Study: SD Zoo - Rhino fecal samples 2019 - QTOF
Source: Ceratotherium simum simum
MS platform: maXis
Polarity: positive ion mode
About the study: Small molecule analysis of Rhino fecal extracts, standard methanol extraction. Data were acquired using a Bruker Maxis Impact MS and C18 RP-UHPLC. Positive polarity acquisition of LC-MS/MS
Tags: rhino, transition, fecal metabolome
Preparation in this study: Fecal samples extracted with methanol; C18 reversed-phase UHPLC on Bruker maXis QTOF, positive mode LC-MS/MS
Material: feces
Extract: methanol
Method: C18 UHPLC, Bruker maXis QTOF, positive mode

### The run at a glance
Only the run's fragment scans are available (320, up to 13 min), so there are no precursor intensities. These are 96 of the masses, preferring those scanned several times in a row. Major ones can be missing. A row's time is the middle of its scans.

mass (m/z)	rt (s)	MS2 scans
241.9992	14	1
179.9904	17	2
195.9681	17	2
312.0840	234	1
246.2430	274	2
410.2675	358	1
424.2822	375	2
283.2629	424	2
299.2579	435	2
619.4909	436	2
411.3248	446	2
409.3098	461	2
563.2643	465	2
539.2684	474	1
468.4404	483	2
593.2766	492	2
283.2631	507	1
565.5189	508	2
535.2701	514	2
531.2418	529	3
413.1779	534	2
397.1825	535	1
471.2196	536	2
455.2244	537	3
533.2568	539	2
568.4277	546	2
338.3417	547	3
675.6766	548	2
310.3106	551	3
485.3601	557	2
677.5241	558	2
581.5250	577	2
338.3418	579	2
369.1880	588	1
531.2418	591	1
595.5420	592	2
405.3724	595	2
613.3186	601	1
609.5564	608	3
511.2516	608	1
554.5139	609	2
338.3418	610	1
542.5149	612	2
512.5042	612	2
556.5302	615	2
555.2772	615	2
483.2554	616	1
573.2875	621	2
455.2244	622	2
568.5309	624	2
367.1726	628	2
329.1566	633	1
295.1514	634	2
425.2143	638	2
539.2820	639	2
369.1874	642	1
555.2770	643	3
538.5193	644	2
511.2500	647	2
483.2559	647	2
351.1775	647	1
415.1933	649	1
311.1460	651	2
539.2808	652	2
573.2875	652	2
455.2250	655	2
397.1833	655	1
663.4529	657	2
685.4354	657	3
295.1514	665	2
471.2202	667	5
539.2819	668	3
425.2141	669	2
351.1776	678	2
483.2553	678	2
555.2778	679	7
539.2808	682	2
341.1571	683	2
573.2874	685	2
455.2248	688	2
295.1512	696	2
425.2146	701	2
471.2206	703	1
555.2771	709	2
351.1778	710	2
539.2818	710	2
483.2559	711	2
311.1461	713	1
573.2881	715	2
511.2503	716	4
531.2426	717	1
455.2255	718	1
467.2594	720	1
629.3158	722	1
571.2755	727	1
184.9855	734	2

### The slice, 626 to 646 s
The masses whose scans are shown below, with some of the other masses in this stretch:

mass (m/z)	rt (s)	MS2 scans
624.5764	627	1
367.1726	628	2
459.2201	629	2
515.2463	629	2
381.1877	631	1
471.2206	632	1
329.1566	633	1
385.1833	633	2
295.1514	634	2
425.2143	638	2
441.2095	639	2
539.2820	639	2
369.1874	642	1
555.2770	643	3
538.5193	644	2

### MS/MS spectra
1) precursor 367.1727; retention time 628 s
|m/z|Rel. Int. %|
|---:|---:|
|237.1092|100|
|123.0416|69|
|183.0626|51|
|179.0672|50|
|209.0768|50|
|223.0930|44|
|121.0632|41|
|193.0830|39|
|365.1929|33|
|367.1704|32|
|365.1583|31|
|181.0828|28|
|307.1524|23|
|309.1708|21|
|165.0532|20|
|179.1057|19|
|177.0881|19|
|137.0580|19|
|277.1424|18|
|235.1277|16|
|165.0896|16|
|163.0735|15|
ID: C17H28NaO7+; most likely C17H28O7 as [M+Na]+. No structure assigned. This scan alone may not settle the call.
Fragment ions:
367.1704 C17H28NaO7+ precursor
309.1708 C17H25O5+
307.1524 C15H24NaO5+ (C2H4O2 lost)
165.0896 C8H14NaO2+

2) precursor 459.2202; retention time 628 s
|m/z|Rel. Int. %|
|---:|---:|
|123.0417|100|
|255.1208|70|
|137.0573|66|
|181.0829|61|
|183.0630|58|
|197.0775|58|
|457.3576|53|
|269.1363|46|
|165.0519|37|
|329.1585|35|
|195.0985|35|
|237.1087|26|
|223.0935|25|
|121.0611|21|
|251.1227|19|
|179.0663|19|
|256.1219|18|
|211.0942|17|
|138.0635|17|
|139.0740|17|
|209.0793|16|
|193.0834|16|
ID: Ion formula probably C20H36NaO10+. This ion alone may not settle the call.
Fragment ions:
269.1363 C12H22NaO5+ (C8H14O5 lost)
139.0740 C6H12NaO2+

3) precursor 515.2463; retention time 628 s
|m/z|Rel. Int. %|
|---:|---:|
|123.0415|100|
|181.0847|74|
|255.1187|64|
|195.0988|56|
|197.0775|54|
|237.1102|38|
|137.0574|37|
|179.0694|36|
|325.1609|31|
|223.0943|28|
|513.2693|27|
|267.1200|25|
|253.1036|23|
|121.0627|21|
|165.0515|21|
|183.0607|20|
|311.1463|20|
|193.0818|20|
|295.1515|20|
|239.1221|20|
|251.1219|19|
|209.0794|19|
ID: C23H40NaO11+; most likely C23H40O11 as [M+Na]+. No structure assigned. This scan alone may not settle the call.
Fragment ions:
325.1609 C15H26NaO6+ (C8H14O5 lost)
311.1463 C14H24NaO6+
253.1036 C11H18NaO5+

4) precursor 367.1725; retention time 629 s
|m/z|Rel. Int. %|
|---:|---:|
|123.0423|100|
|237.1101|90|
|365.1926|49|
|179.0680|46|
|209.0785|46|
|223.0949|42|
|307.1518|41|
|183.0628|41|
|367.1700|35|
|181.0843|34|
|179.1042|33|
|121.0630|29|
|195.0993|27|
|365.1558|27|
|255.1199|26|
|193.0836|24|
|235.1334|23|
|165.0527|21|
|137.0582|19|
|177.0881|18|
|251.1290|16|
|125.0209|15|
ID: C17H28NaO7+; most likely C17H28O7 as [M+Na]+. No structure assigned. This scan alone may not settle the call.
Fragment ions:
367.1700 C17H28NaO7+ precursor
307.1518 C15H24NaO5+ (C2H4O2 lost)
125.0209 C4H6NaO3+

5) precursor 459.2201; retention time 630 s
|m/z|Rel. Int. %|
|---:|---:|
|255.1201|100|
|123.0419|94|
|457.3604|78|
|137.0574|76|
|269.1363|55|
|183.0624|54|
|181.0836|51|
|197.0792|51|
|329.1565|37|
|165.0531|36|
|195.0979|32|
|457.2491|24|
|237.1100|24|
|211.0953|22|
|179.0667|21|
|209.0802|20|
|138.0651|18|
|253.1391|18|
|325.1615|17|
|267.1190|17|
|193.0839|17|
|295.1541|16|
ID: Likely magnesium adduct ion: MgC16H38N3O8Cl+.

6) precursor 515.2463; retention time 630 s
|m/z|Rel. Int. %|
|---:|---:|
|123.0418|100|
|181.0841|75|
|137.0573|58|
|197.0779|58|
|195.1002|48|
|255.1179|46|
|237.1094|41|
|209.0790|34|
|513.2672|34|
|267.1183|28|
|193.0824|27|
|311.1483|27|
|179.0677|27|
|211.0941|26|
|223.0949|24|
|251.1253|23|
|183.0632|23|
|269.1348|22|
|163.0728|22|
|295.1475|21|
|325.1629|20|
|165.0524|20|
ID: Ion formula probably C23H40NaO11+. This scan alone may not settle the call.

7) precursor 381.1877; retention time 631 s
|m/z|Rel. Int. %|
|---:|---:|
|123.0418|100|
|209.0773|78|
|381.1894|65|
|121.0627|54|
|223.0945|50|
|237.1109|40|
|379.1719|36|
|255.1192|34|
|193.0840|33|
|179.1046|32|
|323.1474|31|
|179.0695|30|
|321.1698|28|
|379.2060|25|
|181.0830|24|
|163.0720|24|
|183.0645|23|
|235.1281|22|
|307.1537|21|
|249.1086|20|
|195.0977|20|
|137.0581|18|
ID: C18H30NaO7+; most likely C18H30O7 as [M+Na]+. No structure assigned. This scan alone may not settle the call.
Fragment ions:
381.1894 C18H30NaO7+ precursor
249.1086 C12H18NaO4+ (C6H12O3 lost)

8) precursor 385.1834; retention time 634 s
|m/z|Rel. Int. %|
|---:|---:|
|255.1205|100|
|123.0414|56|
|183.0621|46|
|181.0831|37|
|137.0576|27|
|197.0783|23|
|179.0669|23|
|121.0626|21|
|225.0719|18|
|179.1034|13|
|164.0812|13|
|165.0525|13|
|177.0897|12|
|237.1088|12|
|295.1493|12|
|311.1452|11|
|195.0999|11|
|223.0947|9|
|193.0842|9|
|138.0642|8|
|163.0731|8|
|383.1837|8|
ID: Ion formula probably C17H30NaO8+.
Fragment ions:
311.1452 C14H24NaO6+ (C3H6O2 lost)
225.0719 C9H14NaO5+ (C8H16O3 lost)

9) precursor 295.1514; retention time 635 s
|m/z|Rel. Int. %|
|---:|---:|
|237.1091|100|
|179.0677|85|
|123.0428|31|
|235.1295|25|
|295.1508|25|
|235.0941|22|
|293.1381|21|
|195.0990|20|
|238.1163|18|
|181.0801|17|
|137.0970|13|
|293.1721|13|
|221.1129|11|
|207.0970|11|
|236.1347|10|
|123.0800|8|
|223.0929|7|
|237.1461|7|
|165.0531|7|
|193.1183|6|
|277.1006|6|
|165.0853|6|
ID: Ion formula probably C14H24NaO5+.
Fragment ions:
237.1461 C12H22NaO3+ (C2H2O2 lost)
235.0941 C11H16NaO4+ (C3H8O lost)
137.0970 C9H13O+ (C5H11NaO4 lost)
123.0800 C8H11O+ (C6H13NaO4 lost)
Possible structures for C14H24O5 [M+Na]+ (probability):
1,2-bis[(4S)-2,2-dimethyl-1,3-dioxolan-4-yl]but-3-en-2-ol, C=CC(O)(CC1COC(C)(C)O1)C1COC(C)(C)O1, p=16%
other, p=84%

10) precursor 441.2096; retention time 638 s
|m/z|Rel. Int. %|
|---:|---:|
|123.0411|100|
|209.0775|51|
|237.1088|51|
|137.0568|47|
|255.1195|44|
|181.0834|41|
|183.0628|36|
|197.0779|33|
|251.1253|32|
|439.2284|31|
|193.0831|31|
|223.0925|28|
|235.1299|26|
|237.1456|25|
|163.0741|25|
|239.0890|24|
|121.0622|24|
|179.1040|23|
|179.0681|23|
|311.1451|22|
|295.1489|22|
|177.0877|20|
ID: C20H34NaO9+; most likely C20H34O9 as [M+Na]+. No structure assigned. This scan alone may not settle the call.
Fragment ions:
311.1451 C14H24NaO6+ (C6H10O3 lost)
239.0890 C10H16NaO5+
237.1456 C12H22NaO3+

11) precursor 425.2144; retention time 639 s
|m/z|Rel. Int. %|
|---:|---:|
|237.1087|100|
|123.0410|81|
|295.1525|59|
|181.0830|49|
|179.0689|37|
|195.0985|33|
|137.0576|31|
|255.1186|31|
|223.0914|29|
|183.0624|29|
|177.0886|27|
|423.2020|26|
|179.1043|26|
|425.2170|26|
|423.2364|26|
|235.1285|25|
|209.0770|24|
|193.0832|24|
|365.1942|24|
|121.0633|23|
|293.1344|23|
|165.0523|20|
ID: C20H34NaO8+; most likely C20H34O8 as [M+Na]+. No structure assigned.
Fragment ions:
425.2170 C20H34NaO8+ precursor
365.1942 C18H30NaO6+ (C2H4O2 lost)
293.1344 C14H22NaO5+ (C6H12O3 lost)

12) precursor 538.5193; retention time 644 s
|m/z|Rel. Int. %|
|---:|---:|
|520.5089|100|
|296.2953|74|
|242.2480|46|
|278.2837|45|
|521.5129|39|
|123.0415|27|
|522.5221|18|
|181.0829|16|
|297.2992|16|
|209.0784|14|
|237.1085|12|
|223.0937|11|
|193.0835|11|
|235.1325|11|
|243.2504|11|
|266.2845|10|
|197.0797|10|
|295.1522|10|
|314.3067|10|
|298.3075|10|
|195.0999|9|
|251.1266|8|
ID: C34H68NO3+; most likely C34H67NO3 as [M+H]+. No structure assigned. Likely class: Sphingolipids.
Fragment ions:
520.5089 C34H66NO2+ (H2O lost)
314.3067 C19H40NO2+
296.2953 C19H38NO+
278.2837 C19H36N+
266.2845 C18H36N+
242.2480 C15H32NO+

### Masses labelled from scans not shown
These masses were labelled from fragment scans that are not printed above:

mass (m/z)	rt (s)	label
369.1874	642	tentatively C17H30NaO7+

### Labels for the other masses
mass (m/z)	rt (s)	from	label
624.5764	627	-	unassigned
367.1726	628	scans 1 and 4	probably C17H28O7 [M+Na]+
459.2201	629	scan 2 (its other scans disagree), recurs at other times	tentatively C20H36NaO10+ (perhaps background, or a peak's tail)
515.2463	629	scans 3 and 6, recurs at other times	probably C23H40O11 [M+Na]+ (perhaps background, or a peak's tail)
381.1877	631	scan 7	probably C18H30O7 [M+Na]+
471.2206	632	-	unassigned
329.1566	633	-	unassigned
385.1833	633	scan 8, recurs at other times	tentatively C17H30NaO8+ (perhaps background, or a peak's tail)
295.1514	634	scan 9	tentatively C14H24NaO5+
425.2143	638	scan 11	probably C20H34O8 [M+Na]+
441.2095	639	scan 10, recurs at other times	probably C20H34O9 [M+Na]+ (perhaps background, or a peak's tail)
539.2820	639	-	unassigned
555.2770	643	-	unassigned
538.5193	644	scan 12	probably C34H67NO3 [M+H]+